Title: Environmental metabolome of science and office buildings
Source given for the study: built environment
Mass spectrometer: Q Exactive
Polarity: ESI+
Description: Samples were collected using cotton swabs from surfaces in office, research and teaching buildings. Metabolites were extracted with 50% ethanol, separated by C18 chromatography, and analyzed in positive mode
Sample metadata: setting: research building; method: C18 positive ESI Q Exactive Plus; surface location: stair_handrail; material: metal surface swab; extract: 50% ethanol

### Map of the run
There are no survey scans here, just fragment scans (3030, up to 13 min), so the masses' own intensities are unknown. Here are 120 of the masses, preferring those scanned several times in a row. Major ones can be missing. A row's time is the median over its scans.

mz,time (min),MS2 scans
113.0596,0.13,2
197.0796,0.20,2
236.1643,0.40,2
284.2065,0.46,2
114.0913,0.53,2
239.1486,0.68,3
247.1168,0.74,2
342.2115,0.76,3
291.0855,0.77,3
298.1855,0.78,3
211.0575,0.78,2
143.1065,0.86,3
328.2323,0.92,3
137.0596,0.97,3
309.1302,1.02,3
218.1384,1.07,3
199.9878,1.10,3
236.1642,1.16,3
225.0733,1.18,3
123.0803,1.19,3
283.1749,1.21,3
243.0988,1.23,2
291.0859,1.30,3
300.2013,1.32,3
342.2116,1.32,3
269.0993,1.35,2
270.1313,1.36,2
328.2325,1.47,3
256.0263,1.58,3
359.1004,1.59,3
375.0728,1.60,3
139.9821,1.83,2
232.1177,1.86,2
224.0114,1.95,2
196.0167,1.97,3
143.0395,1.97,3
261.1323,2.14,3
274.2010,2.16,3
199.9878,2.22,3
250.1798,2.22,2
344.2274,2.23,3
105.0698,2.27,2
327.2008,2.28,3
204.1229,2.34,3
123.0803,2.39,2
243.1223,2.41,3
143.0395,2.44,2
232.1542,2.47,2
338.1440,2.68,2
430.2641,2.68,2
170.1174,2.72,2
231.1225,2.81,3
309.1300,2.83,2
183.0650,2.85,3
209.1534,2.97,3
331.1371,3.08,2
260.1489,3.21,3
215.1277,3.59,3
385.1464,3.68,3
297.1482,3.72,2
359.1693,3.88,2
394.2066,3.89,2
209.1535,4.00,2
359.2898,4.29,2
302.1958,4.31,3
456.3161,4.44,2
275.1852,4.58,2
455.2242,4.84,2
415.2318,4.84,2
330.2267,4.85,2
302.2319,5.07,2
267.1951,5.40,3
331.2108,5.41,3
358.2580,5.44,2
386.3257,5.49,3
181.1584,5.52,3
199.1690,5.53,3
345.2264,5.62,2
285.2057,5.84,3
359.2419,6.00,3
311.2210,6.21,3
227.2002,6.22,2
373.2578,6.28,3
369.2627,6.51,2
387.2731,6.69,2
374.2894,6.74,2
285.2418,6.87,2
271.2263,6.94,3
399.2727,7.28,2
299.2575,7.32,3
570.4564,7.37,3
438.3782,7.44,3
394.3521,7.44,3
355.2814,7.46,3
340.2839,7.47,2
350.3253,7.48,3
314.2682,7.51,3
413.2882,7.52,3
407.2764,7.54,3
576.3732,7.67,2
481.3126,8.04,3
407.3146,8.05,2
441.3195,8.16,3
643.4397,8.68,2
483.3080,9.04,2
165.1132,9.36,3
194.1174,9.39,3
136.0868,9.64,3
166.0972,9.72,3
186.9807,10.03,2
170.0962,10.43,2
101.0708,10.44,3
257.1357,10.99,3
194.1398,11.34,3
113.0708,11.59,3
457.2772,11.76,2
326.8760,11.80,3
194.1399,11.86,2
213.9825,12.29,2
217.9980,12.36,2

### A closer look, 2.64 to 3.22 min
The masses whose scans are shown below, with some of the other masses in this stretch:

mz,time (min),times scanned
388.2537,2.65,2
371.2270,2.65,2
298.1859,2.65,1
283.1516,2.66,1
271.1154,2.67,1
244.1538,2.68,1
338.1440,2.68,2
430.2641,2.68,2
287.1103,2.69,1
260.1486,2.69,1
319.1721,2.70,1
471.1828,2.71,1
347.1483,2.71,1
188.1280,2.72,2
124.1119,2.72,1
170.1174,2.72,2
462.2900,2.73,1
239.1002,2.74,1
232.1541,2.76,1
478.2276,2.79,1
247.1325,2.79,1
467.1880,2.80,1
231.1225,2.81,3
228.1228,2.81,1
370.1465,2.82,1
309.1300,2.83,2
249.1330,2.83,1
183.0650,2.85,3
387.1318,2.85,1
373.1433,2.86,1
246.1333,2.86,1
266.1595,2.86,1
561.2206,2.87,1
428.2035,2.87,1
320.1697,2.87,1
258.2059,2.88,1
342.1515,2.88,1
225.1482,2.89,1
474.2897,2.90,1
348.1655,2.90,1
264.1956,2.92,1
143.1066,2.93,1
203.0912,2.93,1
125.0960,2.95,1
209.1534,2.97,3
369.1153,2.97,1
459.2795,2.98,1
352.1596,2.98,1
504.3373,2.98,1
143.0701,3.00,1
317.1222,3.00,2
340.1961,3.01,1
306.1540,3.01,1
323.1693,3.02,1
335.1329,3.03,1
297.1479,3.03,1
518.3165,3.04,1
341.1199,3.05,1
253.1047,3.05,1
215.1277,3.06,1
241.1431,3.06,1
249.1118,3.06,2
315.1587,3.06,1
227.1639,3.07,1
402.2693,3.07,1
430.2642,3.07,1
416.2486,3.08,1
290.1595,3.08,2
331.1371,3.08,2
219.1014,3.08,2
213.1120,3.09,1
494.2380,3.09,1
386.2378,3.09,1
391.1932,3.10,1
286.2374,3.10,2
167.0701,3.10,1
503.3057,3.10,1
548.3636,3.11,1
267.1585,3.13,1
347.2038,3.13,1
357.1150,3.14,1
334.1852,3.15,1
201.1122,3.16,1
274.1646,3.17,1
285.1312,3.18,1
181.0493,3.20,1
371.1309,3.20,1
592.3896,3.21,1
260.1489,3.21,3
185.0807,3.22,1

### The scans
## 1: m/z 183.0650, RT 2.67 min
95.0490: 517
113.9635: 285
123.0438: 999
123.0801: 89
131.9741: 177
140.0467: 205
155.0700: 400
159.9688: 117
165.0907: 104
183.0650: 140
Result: Likely formula C9H10O4 ([M+H]+, ion C9H11O4+).
Possible structures for C9H10O4 [M+H]+ (probability): Syringaldehyde, COc1cc(C=O)cc(OC)c1O, p=28%; 5-hydroxy-2,4-dimethoxybenzaldehyde, COc1cc(OC)c(C=O)cc1O, p=3%; 4-hydroxy-2,5-dimethoxybenzaldehyde, COc1cc(C=O)c(OC)cc1O, p=3%; other, p=66%
Peak assignments: m/z 183.0650 C9H11O4+ precursor; m/z 155.0700 C8H11O3+ (CO lost); m/z 140.0467 C7H8O3+•; m/z 123.0438 C7H7O2+ (C2H4O2 lost); m/z 95.0490 C6H7O+ (C3H4O3 lost)

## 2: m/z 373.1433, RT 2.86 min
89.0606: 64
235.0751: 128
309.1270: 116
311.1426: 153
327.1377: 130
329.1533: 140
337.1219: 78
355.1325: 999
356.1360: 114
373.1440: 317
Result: The ion is best explained as C24H21O4+.
Peak assignments: m/z 373.1440 C24H21O4+ precursor; m/z 355.1325 C24H19O3+ (H2O lost); m/z 337.1219 C24H17O2+ (2 H2O lost); m/z 329.1533 C23H21O2+ (CO2 lost); m/z 327.1377 C23H19O2+ (CH2O2 lost); m/z 311.1426 C23H19O+ (CH2O3 lost); m/z 309.1270 C23H17O+ (CH2O2 + H2O lost); m/z 235.0751 C16H11O2+

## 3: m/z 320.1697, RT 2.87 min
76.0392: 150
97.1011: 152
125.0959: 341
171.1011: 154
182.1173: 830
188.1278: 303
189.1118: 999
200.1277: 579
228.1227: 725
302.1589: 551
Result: Likely formula C14H25NO7 ([M+H]+, ion C14H26NO7+). Class: Carboxylic acids and derivatives.
Possible structures for C14H25NO7 [M+H]+ (probability): O=C(O)CNC(=O)CCCCCCCC(=O)OCC(O)CO (in silico), p=18%; other, p=82%
Peak assignments: m/z 302.1589 C14H24NO6+ (H2O lost); m/z 228.1227 C11H18NO4+ (C3H8O3 lost); m/z 200.1277 C10H18NO3+; m/z 189.1118 C9H17O4+; m/z 188.1278 C9H18NO3+; m/z 182.1173 C10H16NO2+; m/z 171.1011 C9H15O3+; m/z 125.0959 C8H13O+; m/z 97.1011 C7H13+; m/z 76.0392 C2H6NO2+

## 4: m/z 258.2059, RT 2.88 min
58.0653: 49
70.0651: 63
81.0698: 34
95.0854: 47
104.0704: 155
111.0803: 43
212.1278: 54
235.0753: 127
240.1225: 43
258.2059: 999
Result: Ion formula probably C14H28NO3+.
Peak assignments: m/z 258.2059 C14H28NO3+ precursor; m/z 111.0803 C7H11O+; m/z 104.0704 C4H10NO2+; m/z 95.0854 C7H11+; m/z 81.0698 C6H9+; m/z 70.0651 C4H8N+; m/z 58.0653 C3H8N+

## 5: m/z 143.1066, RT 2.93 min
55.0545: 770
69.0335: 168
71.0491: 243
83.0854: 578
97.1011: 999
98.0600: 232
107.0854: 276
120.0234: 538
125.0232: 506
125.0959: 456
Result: Ion formula C8H15O2+; adduct and structure open. May be an in-source fragment.
Peak assignments: m/z 125.0959 C8H13O+ (H2O lost); m/z 107.0854 C8H11+ (2 H2O lost); m/z 97.1011 C7H13+ (CH2O2 lost); m/z 83.0854 C6H11+ (C2H4O2 lost); m/z 71.0491 C4H7O+ (C4H8O lost); m/z 69.0335 C4H5O+ (C4H10O lost); m/z 55.0545 C4H7+ (C4H8O2 lost)

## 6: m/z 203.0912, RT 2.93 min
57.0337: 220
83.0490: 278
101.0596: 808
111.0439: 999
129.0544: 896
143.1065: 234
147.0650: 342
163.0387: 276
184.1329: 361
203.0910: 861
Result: Ion formula C9H15O5+; adduct and structure open.
Peak assignments: m/z 203.0910 C9H15O5+ precursor; m/z 147.0650 C6H11O4+ (C3H4O lost); m/z 129.0544 C6H9O3+ (C3H6O2 lost); m/z 111.0439 C6H7O2+ (C3H8O3 lost); m/z 101.0596 C5H9O2+; m/z 83.0490 C5H7O+; m/z 57.0337 C3H5O+

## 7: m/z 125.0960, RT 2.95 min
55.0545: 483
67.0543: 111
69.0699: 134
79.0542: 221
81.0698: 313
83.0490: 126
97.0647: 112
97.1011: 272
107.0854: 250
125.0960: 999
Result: Ion formula C8H13O+; adduct and structure open. May be an in-source fragment.
Peak assignments: m/z 125.0960 C8H13O+ precursor; m/z 107.0854 C8H11+ (H2O lost); m/z 97.1011 C7H13+ (CO lost); m/z 97.0647 C6H9O+ (C2H4 lost); m/z 83.0490 C5H7O+ (C3H6 lost); m/z 81.0698 C6H9+ (C2H4O lost); m/z 79.0542 C6H7+ (C2H6O lost); m/z 69.0699 C5H9+ (C3H4O lost); m/z 67.0543 C5H7+ (C3H6O lost); m/z 55.0545 C4H7+ (C4H6O lost)

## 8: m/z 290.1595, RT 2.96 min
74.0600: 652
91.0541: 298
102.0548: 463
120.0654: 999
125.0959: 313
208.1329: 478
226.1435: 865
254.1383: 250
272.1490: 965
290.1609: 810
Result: Likely formula C13H23NO6 ([M+H]+, ion C13H24NO6+).
Possible structures for C13H23NO6 [M+H]+ (probability): CC(O)C(NC(=O)CCCCCCCC(=O)O)C(=O)O (in silico), p=15%; other, p=85%
Peak assignments: m/z 290.1609 C13H24NO6+ precursor; m/z 272.1490 C13H22NO5+ (H2O lost); m/z 254.1383 C13H20NO4+ (2 H2O lost); m/z 226.1435 C12H20NO3+ (CH2O2 + H2O lost); m/z 208.1329 C12H18NO2+; m/z 125.0959 C8H13O+; m/z 120.0654 C4H10NO3+; m/z 102.0548 C4H8NO2+; m/z 91.0541 C7H7+; m/z 74.0600 C3H8NO+

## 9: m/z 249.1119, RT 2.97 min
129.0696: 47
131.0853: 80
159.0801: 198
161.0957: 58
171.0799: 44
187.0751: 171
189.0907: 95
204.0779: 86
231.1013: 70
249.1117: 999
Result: Ion formula C14H17O4+; adduct and structure open.
Peak assignments: m/z 249.1117 C14H17O4+ precursor; m/z 231.1013 C14H15O3+ (H2O lost); m/z 204.0779 C12H12O3+•; m/z 189.0907 C12H13O2+ (C2H4O2 lost); m/z 187.0751 C12H11O2+ (C2H6O2 lost); m/z 171.0799 C12H11O+ (C2H6O3 lost); m/z 161.0957 C11H13O+ (C3H4O3 lost); m/z 159.0801 C11H11O+ (C3H6O3 lost); m/z 131.0853 C10H11+; m/z 129.0696 C10H9+

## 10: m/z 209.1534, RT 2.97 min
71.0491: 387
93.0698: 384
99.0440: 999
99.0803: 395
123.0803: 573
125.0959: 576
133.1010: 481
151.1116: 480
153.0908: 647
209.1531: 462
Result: Ion formula C13H21O2+; adduct and structure open.
Peak assignments: m/z 209.1531 C13H21O2+ precursor; m/z 153.0908 C9H13O2+ (C4H8 lost); m/z 151.1116 C10H15O+ (C3H6O lost); m/z 133.1010 C10H13+ (C3H8O2 lost); m/z 125.0959 C8H13O+ (C5H8O lost); m/z 123.0803 C8H11O+ (C5H10O lost); m/z 99.0803 C6H11O+; m/z 99.0440 C5H7O2+; m/z 93.0698 C7H9+; m/z 71.0491 C4H7O+

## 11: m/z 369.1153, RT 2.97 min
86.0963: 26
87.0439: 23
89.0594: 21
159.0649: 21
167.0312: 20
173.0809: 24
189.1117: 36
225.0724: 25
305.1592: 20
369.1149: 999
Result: By mass alone: 159.0649 C7H11O4+, 89.0594 C4H9O2+, 87.0439 C4H7O2+, 86.0963 C5H12N+. Possible markers: 89.0594 (polyethylene glycol unit), 86.0963 (leucine or isoleucine immonium). No confident formula. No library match.

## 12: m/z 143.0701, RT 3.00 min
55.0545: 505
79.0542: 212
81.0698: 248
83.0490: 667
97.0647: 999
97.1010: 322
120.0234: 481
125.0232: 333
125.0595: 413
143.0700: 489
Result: Ion formula C7H11O3+; adduct and structure open.
Peak assignments: m/z 143.0700 C7H11O3+ precursor; m/z 125.0595 C7H9O2+ (H2O lost); m/z 97.0647 C6H9O+ (CH2O2 lost); m/z 83.0490 C5H7O+ (C2H4O2 lost); m/z 81.0698 C6H9+ (CH2O3 lost); m/z 79.0542 C6H7+ (CH2O2 + H2O lost); m/z 55.0545 C4H7+ (C3H4O3 lost)

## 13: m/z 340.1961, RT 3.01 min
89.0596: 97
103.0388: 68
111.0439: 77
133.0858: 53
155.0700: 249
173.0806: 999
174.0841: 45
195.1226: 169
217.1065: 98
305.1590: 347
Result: Tentatively O=C(O)CCCCC(=O)OCCOCCOCCOCCO or a related isomer (C14H26O8, [M+NH4]+).
Possible structures for C14H26O8 [M+NH4]+ (probability): O=C(O)CCCCC(=O)OCCOCCOCCOCCO, p=27%; bis[2-(2-hydroxyethoxy)ethyl] hexanedioate, O=C(CCCCC(=O)OCCOCCO)OCCOCCO, p=6%; other, p=67%
Peak assignments: m/z 305.1590 C14H25O7+ (H2O + NH3 lost); m/z 195.1226 C8H19O5+; m/z 173.0806 C8H13O4+; m/z 155.0700 C8H11O3+; m/z 133.0858 C6H13O3+; m/z 111.0439 C6H7O2+; m/z 103.0388 C4H7O3+; m/z 89.0596 C4H9O2+

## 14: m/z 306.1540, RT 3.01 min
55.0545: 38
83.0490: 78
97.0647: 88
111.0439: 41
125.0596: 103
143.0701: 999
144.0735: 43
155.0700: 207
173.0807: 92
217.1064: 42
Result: Likely formula C13H20O7 ([M+NH4]+, ion C13H24NO7+).
Peak assignments: m/z 217.1064 C10H17O5+ (C3H7NO2 lost); m/z 173.0807 C8H13O4+; m/z 155.0700 C8H11O3+; m/z 143.0701 C7H11O3+; m/z 125.0596 C7H9O2+; m/z 111.0439 C6H7O2+; m/z 97.0647 C6H9O+; m/z 83.0490 C5H7O+

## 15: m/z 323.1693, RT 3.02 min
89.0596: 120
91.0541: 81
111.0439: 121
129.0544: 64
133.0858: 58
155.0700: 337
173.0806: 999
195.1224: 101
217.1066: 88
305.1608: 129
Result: Elutes with scan 13, and together they fit one molecule, C14H26O8, as [M+NH4]+ there and [M+H]+ here. The ion is then C14H27O8+.
Peak assignments: m/z 217.1066 C10H17O5+; m/z 195.1224 C8H19O5+; m/z 173.0806 C8H13O4+; m/z 155.0700 C8H11O3+; m/z 133.0858 C6H13O3+; m/z 129.0544 C6H9O3+; m/z 111.0439 C6H7O2+; m/z 91.0541 C7H7+; m/z 89.0596 C4H9O2+

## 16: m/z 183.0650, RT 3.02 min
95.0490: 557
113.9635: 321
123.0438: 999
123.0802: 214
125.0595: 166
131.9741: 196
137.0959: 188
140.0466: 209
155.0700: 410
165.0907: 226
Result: Formula C9H10O4, ion [M+H]+. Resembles Syringaldehyde (COc1cc(C=O)cc(OC)c1O) but not peak for peak; possibly an isomer. Compound class: Phenols.
Peak assignments: m/z 155.0700 C8H11O3+ (CO lost); m/z 140.0466 C7H8O3+•; m/z 123.0438 C7H7O2+ (C2H4O2 lost); m/z 95.0490 C6H7O+ (C3H4O3 lost)

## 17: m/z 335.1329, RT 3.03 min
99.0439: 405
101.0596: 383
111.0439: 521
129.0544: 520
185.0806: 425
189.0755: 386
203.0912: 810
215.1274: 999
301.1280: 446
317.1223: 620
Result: Ion formula probably C14H23O9+.
Peak assignments: m/z 317.1223 C14H21O8+ (H2O lost); m/z 215.1274 C11H19O4+; m/z 203.0912 C9H15O5+; m/z 189.0755 C8H13O5+; m/z 185.0806 C9H13O4+; m/z 129.0544 C6H9O3+; m/z 111.0439 C6H7O2+; m/z 101.0596 C5H9O2+; m/z 99.0439 C5H7O2+

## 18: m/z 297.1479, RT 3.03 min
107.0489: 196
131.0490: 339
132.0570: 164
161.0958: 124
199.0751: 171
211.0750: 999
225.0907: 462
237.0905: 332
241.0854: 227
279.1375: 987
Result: Ion formula C19H21O3+; adduct and structure open.
Peak assignments: m/z 279.1375 C19H19O2+ (H2O lost); m/z 241.0854 C15H13O3+ (C4H8 lost); m/z 237.0905 C16H13O2+ (C3H8O lost); m/z 225.0907 C15H13O2+ (C4H8O lost); m/z 211.0750 C14H11O2+ (C5H10O lost); m/z 199.0751 C13H11O2+ (C6H10O lost); m/z 161.0958 C11H13O+; m/z 132.0570 C9H8O+•; m/z 131.0490 C9H7O+; m/z 107.0489 C7H7O+

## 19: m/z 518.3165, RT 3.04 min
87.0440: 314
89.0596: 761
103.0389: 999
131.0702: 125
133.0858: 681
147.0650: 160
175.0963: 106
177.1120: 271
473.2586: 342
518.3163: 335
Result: Likely formula C22H44O12 ([M+NH4]+, ion C22H48NO12+). Class: Carboxylic acids and derivatives.
Possible structures for C22H44O12 [M+NH4]+ (probability): CCOC(=O)COCCOCCOCCOCCOCCOCCOCCOCCOCCO (in silico), p=20%; COC(=O)CCOCCOCCOCCOCCOCCOCCOCCOCCOCCO, p=3%; other, p=77%
Peak assignments: m/z 518.3163 C22H48NO12+ precursor; m/z 473.2586 C20H41O12+ (C2H7N lost); m/z 177.1120 C8H17O4+; m/z 175.0963 C8H15O4+; m/z 147.0650 C6H11O4+; m/z 133.0858 C6H13O3+; m/z 131.0702 C6H11O3+; m/z 103.0389 C4H7O3+; m/z 89.0596 C4H9O2+; m/z 87.0440 C4H7O2+

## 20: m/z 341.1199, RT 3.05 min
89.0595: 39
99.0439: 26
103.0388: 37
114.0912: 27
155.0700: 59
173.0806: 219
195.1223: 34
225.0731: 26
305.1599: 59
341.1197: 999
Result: Ion formula probably C14H22NaO8+.
Peak assignments: m/z 341.1197 C14H22NaO8+ precursor; m/z 225.0731 C9H14NaO5+; m/z 195.1223 C8H19O5+; m/z 173.0806 C8H13O4+; m/z 155.0700 C8H11O3+; m/z 103.0388 C4H7O3+; m/z 99.0439 C5H7O2+; m/z 89.0595 C4H9O2+

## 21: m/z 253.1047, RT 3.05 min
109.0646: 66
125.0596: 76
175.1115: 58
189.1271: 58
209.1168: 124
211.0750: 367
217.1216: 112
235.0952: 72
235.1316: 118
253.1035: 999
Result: Ion formula probably C11H18NaO5+.

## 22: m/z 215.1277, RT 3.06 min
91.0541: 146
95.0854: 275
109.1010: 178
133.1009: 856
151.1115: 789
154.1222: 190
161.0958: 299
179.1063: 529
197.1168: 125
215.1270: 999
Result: A weak lead: FA 11:2;O2, C11H18O4, [M+H]+.
Peak assignments: m/z 215.1270 C11H19O4+ precursor; m/z 197.1168 C11H17O3+ (H2O lost); m/z 179.1063 C11H15O2+ (2 H2O lost); m/z 161.0958 C11H13O+ (3 H2O lost); m/z 151.1115 C10H15O+ (CH2O2 + H2O lost); m/z 133.1009 C10H13+; m/z 109.1010 C8H13+; m/z 95.0854 C7H11+; m/z 91.0541 C7H7+

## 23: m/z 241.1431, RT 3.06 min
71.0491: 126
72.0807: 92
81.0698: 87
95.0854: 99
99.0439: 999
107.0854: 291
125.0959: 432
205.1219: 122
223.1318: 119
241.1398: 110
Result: Likely formula C13H20O4 ([M+H]+, ion C13H21O4+).
Peak assignments: m/z 223.1318 C13H19O3+ (H2O lost); m/z 205.1219 C13H17O2+ (2 H2O lost); m/z 125.0959 C8H13O+; m/z 107.0854 C8H11+; m/z 99.0439 C5H7O2+; m/z 95.0854 C7H11+; m/z 81.0698 C6H9+; m/z 71.0491 C4H7O+

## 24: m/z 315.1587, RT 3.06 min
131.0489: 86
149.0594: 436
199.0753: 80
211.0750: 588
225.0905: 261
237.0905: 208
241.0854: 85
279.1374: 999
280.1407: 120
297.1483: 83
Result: Ion formula C19H23O4+; adduct and structure open.
Peak assignments: m/z 297.1483 C19H21O3+ (H2O lost); m/z 279.1374 C19H19O2+ (2 H2O lost); m/z 241.0854 C15H13O3+ (C4H10O lost); m/z 237.0905 C16H13O2+; m/z 225.0905 C15H13O2+ (C4H10O2 lost); m/z 211.0750 C14H11O2+; m/z 199.0753 C13H11O2+; m/z 149.0594 C9H9O2+; m/z 131.0489 C9H7O+

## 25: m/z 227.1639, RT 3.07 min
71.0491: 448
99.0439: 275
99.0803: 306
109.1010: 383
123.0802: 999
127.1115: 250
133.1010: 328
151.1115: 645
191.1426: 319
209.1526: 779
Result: Ion formula C13H23O3+; adduct and structure open.
Peak assignments: m/z 209.1526 C13H21O2+ (H2O lost); m/z 191.1426 C13H19O+ (2 H2O lost); m/z 151.1115 C10H15O+ (C3H8O2 lost); m/z 133.1010 C10H13+; m/z 127.1115 C8H15O+; m/z 123.0802 C8H11O+; m/z 109.1010 C8H13+; m/z 99.0803 C6H11O+; m/z 99.0439 C5H7O2+; m/z 71.0491 C4H7O+

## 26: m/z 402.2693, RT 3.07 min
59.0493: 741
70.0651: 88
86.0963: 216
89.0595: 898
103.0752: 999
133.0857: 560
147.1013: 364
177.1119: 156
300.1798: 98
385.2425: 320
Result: Ion formula C17H40NO9+; adduct and structure open. Class: Organooxygen compounds.
Peak assignments: m/z 385.2425 C17H37O9+ (NH3 lost); m/z 300.1798 C15H26NO5+; m/z 177.1119 C8H17O4+; m/z 147.1013 C7H15O3+; m/z 133.0857 C6H13O3+; m/z 103.0752 C5H11O2+; m/z 89.0595 C4H9O2+; m/z 59.0493 C3H7O+

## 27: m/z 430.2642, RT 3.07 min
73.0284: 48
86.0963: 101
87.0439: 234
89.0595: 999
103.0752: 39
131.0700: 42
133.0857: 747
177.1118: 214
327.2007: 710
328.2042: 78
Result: Likely formula C18H36O10 ([M+NH4]+, ion C18H40NO10+). Class: Organooxygen compounds.
Possible structures for C18H36O10 [M+NH4]+ (probability): COC(=O)CCOCCOCCOCCOCCOCCOCCOCCO, p=10%; O=C(O)CCCOCCOCCOCCOCCOCCOCCOCCO (in silico), p=6%; CC(=O)C(O)COCCOCCOCCOCCOCCOCCOCCO (in silico), p=3%; other, p=81%
Peak assignments: m/z 327.2007 C14H31O8+; m/z 177.1118 C8H17O4+; m/z 133.0857 C6H13O3+; m/z 131.0700 C6H11O3+; m/z 89.0595 C4H9O2+; m/z 87.0439 C4H7O2+; m/z 73.0284 C3H5O2+

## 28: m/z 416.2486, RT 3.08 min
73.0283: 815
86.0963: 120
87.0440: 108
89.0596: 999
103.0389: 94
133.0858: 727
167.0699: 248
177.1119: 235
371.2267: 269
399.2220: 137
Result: Likely formula C17H34O10 ([M+NH4]+, ion C17H38NO10+).
Possible structures for C17H34O10 [M+NH4]+ (probability): O=COCCOCCOCCOCCOCCOCCOCCOCCO (in silico), p=13%; O=C(O)CCOCCOCCOCCOCCOCCOCCOCCO, p=6%; COC(=O)COCCOCCOCCOCCOCCOCCOCCO, p=3%; other, p=78%
Peak assignments: m/z 399.2220 C17H35O10+ (NH3 lost); m/z 371.2267 C16H35O9+ (CH3NO lost); m/z 177.1119 C8H17O4+; m/z 167.0699 C9H11O3+; m/z 133.0858 C6H13O3+; m/z 103.0389 C4H7O3+; m/z 89.0596 C4H9O2+; m/z 87.0440 C4H7O2+; m/z 73.0283 C3H5O2+

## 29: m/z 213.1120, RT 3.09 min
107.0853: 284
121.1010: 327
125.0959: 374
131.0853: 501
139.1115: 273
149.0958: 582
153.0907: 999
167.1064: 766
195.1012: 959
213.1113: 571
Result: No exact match. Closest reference: Hydroxyphenyllactic acid, O=C(O)C(O)Cc1ccc(O)cc1 ([M+H]+ 183.0652), shifted by +30.0470 (+C2H6). Formula C11H16O4, [M+H]+. The scaffold is a hypothesis.
Peak assignments: m/z 213.1113 C11H17O4+ precursor; m/z 195.1012 C11H15O3+ (H2O lost); m/z 167.1064 C10H15O2+ (CH2O2 lost); m/z 153.0907 C9H13O2+ (C2H4O2 lost); m/z 149.0958 C10H13O+ (CH2O2 + H2O lost); m/z 139.1115 C9H15O+ (C2H2O3 lost); m/z 125.0959 C8H13O+ (C3H4O3 lost); m/z 121.1010 C9H13+ (C2H4O4 lost)

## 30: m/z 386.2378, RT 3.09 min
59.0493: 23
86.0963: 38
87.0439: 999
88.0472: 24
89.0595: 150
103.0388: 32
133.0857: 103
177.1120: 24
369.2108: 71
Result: Likely formula C16H32O9 ([M+NH4]+, ion C16H36NO9+).
Possible structures for C16H32O9 [M+NH4]+ (probability): CC(=O)OCCOCCOCCOCCOCCOCCOCCO (in silico), p=7%; COC(=O)CCOCCOCCOCCOCCOCCOCCO, p=3%; other, p=90%
Peak assignments: m/z 369.2108 C16H33O9+ (NH3 lost); m/z 133.0857 C6H13O3+; m/z 89.0595 C4H9O2+; m/z 87.0439 C4H7O2+

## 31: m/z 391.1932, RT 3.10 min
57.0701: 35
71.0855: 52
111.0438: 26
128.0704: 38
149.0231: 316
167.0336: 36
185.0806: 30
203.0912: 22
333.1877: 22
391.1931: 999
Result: Appears at about the same time as scan 30, and together they fit one molecule, C16H32O9, as [M+NH4]+ there and [M+Na]+ here. So this ion is probably C16H32NaO9+.
Peak assignments: m/z 391.1931 C16H32NaO9+ precursor; m/z 333.1877 C14H30NaO7+ (C2H2O2 lost); m/z 203.0912 C9H15O5+; m/z 185.0806 C9H13O4+; m/z 167.0336 C8H7O4+; m/z 149.0231 C8H5O3+; m/z 111.0438 C6H7O2+; m/z 71.0855 C5H11+; m/z 57.0701 C4H9+

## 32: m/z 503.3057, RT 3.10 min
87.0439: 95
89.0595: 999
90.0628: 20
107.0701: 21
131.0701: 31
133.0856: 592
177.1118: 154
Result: Neutral formula C22H46O12 ([M+H]+); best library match undecaethylene glycol, SMILES C(COCCOCCOCCOCCOCCOCCOCCO)OCCOCCOCCO. Belongs to Organooxygen compounds.
Peak assignments: m/z 177.1118 C8H17O4+ from *CCOCCOCCOCCO; m/z 133.0856 C6H13O3+ from *CCOCCOCCO; m/z 131.0701 C6H11O3+; m/z 107.0701 C4H11O3+ from *OCCOCCO; m/z 89.0595 C4H9O2+ from *CCOCCO; m/z 87.0439 C4H7O2+

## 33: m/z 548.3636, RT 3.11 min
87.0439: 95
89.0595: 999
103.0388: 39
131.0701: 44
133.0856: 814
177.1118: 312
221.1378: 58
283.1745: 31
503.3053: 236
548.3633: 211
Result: Likely formula C24H50O12 ([M+NH4]+, ion C24H54NO12+). Class: Organooxygen compounds.
Possible structures for C24H50O12 [M+NH4]+ (probability): CCOCCOCCOCCOCCOCCOCCOCCOCCOCCOCCOCCO (in silico), p=13%; other, p=87%
Peak assignments: m/z 548.3633 C24H54NO12+ precursor; m/z 503.3053 C22H47O12+ (C2H7N lost); m/z 221.1378 C10H21O5+; m/z 177.1118 C8H17O4+; m/z 133.0856 C6H13O3+; m/z 131.0701 C6H11O3+; m/z 89.0595 C4H9O2+; m/z 87.0439 C4H7O2+

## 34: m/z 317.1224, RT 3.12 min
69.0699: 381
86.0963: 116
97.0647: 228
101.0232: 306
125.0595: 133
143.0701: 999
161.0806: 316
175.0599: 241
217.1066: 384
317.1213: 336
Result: Level 4: C14H20O8 | [M+H]+.
Peak assignments: m/z 317.1213 C14H21O8+ precursor; m/z 217.1066 C10H17O5+; m/z 175.0599 C7H11O5+; m/z 161.0806 C7H13O4+; m/z 143.0701 C7H11O3+; m/z 125.0595 C7H9O2+; m/z 101.0232 C4H5O3+; m/z 97.0647 C6H9O+; m/z 69.0699 C5H9+

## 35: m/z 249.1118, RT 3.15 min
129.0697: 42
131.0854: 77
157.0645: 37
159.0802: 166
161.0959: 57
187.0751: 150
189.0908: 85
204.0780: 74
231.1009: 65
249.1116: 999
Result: Ion formula C14H17O4+; adduct and structure open.
Peak assignments: m/z 249.1116 C14H17O4+ precursor; m/z 231.1009 C14H15O3+ (H2O lost); m/z 204.0780 C12H12O3+•; m/z 189.0908 C12H13O2+ (C2H4O2 lost); m/z 187.0751 C12H11O2+ (C2H6O2 lost); m/z 161.0959 C11H13O+ (C3H4O3 lost); m/z 159.0802 C11H11O+ (C3H6O3 lost); m/z 157.0645 C11H9O+ (C3H8O3 lost); m/z 131.0854 C10H11+; m/z 129.0697 C10H9+

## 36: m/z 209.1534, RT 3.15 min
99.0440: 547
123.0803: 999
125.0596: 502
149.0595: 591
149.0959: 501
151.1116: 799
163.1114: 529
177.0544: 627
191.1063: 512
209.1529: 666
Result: Ion formula C13H21O2+; adduct and structure open. May be an in-source fragment.
Peak assignments: m/z 209.1529 C13H21O2+ precursor; m/z 163.1114 C11H15O+ (C2H6O lost); m/z 151.1116 C10H15O+ (C3H6O lost); m/z 149.0959 C10H13O+ (C3H8O lost); m/z 125.0596 C7H9O2+ (C6H12 lost); m/z 123.0803 C8H11O+ (C5H10O lost); m/z 99.0440 C5H7O2+

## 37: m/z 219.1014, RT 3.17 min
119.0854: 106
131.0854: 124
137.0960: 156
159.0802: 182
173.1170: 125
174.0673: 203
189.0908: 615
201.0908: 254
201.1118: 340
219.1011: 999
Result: Ion formula C13H15O3+; adduct and structure open.
Peak assignments: m/z 219.1011 C13H15O3+ precursor; m/z 201.0908 C13H13O2+ (H2O lost); m/z 189.0908 C12H13O2+ (CH2O lost); m/z 174.0673 C11H10O2+•; m/z 159.0802 C11H11O+ (C2H4O2 lost); m/z 137.0960 C9H13O+ (C4H2O2 lost); m/z 131.0854 C10H11+ (C3H4O3 lost); m/z 119.0854 C9H11+

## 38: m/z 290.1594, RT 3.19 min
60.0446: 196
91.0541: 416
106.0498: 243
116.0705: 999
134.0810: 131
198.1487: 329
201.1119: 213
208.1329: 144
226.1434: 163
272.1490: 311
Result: Likely formula C13H23NO6 ([M+H]+, ion C13H24NO6+).
Possible structures for C13H23NO6 [M+H]+ (probability): O=C(O)CCCCCCCCC(=O)NC(CO)C(=O)O (in silico), p=17%; other, p=83%
Peak assignments: m/z 272.1490 C13H22NO5+ (H2O lost); m/z 226.1434 C12H20NO3+ (CH2O2 + H2O lost); m/z 208.1329 C12H18NO2+; m/z 201.1119 C10H17O4+ (C3H7NO2 lost); m/z 198.1487 C11H20NO2+ (C2H4O4 lost); m/z 134.0810 C5H12NO3+; m/z 116.0705 C5H10NO2+; m/z 106.0498 C3H8NO3+; m/z 91.0541 C7H7+; m/z 60.0446 C2H6NO+

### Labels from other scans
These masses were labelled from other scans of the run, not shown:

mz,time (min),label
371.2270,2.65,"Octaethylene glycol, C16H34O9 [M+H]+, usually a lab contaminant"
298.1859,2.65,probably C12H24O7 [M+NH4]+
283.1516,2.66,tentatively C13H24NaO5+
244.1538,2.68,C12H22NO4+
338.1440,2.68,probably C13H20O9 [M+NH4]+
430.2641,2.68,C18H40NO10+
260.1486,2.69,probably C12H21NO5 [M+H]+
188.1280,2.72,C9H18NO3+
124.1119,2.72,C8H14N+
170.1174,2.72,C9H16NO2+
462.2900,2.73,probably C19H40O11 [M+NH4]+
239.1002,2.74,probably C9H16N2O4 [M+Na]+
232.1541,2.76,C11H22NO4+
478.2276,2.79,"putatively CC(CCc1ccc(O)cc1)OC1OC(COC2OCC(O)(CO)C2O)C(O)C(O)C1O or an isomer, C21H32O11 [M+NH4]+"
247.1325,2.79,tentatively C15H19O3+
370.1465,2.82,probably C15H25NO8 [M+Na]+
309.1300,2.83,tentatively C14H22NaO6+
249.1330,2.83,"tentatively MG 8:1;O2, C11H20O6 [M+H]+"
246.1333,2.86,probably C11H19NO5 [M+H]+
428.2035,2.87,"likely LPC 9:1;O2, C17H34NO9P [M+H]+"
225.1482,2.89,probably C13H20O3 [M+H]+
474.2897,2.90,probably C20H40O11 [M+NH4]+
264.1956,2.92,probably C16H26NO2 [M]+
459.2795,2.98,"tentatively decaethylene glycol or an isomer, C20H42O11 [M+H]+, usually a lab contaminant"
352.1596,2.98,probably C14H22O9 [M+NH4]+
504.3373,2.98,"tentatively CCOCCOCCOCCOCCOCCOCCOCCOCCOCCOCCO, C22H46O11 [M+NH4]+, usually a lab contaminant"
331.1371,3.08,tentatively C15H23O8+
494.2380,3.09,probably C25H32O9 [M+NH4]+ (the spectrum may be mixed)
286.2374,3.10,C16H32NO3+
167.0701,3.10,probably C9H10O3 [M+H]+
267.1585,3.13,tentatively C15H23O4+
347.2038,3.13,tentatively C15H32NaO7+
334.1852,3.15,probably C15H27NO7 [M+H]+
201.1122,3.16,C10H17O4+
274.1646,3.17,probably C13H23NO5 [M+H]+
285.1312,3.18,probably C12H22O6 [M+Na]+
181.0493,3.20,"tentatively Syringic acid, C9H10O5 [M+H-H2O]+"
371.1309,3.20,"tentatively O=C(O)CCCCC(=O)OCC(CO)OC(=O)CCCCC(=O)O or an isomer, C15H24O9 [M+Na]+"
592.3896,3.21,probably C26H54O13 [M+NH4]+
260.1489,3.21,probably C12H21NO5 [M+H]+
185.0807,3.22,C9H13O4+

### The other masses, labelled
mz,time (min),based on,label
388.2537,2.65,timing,"probably [M+NH4]+ of the molecule that gives 371.2270 (Octaethylene glycol), usually a lab contaminant"
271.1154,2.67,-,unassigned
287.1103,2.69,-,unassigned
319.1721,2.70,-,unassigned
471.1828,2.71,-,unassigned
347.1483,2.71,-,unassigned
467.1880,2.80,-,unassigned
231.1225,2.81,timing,probably [M+H-H2O]+ of the molecule that gives 249.1330 (tentatively MG 8:1;O2)
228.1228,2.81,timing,probably [M+H-H2O]+ of the molecule that gives 246.1333 (C11H19NO5)
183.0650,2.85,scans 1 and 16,"tentatively Syringaldehyde or an isomer, C9H10O4 [M+H]+"
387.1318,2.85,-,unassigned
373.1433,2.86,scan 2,C24H21O4+
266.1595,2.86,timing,probably [M+NH4]+ of the molecule that gives 249.1330 (tentatively MG 8:1;O2)
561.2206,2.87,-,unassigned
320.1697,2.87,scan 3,probably C14H25NO7 [M+H]+
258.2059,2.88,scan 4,tentatively C14H28NO3+
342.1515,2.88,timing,probably [M+Na]+ of the molecule that gives 320.1697 (C14H25NO7)
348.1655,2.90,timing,probably [M+H]+ of the molecule that gives 370.1465 (C15H25NO8)
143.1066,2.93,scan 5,C8H15O2+
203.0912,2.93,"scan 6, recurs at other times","C9H15O5+ (perhaps background, or a peak's tail)"
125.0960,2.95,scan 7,C8H13O+
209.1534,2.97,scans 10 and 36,C13H21O2+
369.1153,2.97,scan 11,unassigned
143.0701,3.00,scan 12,C7H11O3+
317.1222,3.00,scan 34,probably C14H20O8 [M+H]+
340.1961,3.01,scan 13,"tentatively O=C(O)CCCCC(=O)OCCOCCOCCOCCO or an isomer, C14H26O8 [M+NH4]+, usually a lab contaminant"
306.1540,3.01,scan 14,probably C13H20O7 [M+NH4]+
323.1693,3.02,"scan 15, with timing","probably [M+H]+ of the molecule that gives 340.1961 (tentatively O=C(O)CCCCC(=O)OCCOCCOCCOCCO or an isomer), usually a lab contaminant"
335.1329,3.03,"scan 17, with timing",probably [M+H]+ of the molecule that gives 352.1596 (C14H22O9)
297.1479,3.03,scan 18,C19H21O3+
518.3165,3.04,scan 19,probably C22H44O12 [M+NH4]+
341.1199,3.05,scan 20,tentatively C14H22NaO8+
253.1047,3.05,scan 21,tentatively C11H18NaO5+
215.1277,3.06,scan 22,"tentatively FA 11:2;O2, C11H18O4 [M+H]+"
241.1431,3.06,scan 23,probably C13H20O4 [M+H]+
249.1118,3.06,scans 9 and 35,C14H17O4+
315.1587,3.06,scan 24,C19H23O4+
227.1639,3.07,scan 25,C13H23O3+
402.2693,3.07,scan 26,C17H40NO9+
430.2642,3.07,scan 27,probably C18H36O10 [M+NH4]+
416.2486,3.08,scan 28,probably C17H34O10 [M+NH4]+
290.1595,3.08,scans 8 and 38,probably C13H23NO6 [M+H]+
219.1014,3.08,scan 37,C13H15O3+
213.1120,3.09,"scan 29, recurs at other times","probably C11H16O4 [M+H]+ (perhaps background, or a peak's tail)"
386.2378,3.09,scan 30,probably C16H32O9 [M+NH4]+
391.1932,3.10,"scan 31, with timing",probably [M+Na]+ of the molecule that gives 386.2378 (C16H32O9)
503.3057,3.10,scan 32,"putatively undecaethylene glycol, C22H46O12 [M+H]+, usually a lab contaminant"
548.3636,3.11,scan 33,probably C24H50O12 [M+NH4]+
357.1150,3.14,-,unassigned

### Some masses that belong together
- At 2.65 min, 2 masses probably come from one molecule, Octaethylene glycol (C16H34O9), usually a lab contaminant: 371.2270 [M+H]+ and 388.2537 [M+NH4]+.
- At 2.82 min, 2 masses probably come from one molecule, C15H25NO8: 370.1465 [M+Na]+ and 348.1655 [M+H]+.
- At 2.83 min, 3 masses probably come from one molecule, tentatively MG 8:1;O2 (C11H20O6): 249.1330 [M+H]+, 266.1595 [M+NH4]+ and 231.1225 [M+H-H2O]+.
- At 2.86 min, 2 masses probably come from one molecule, C11H19NO5: 246.1333 [M+H]+ and 228.1228 [M+H-H2O]+.
- At 2.87 min, 2 masses probably come from one molecule, C14H25NO7: 320.1697 [M+H]+ and 342.1515 [M+Na]+.
- At 2.98 min, 2 masses probably come from one molecule, C14H22O9: 352.1596 [M+NH4]+ and 335.1329 [M+H]+.
- At 3.01 min, 2 masses probably come from one molecule, tentatively O=C(O)CCCCC(=O)OCCOCCOCCOCCO or an isomer (C14H26O8), usually a lab contaminant: 340.1961 [M+NH4]+ and 323.1693 [M+H]+.
- At 3.09 min, 2 masses probably come from one molecule, C16H32O9: 386.2378 [M+NH4]+ and 391.1932 [M+Na]+.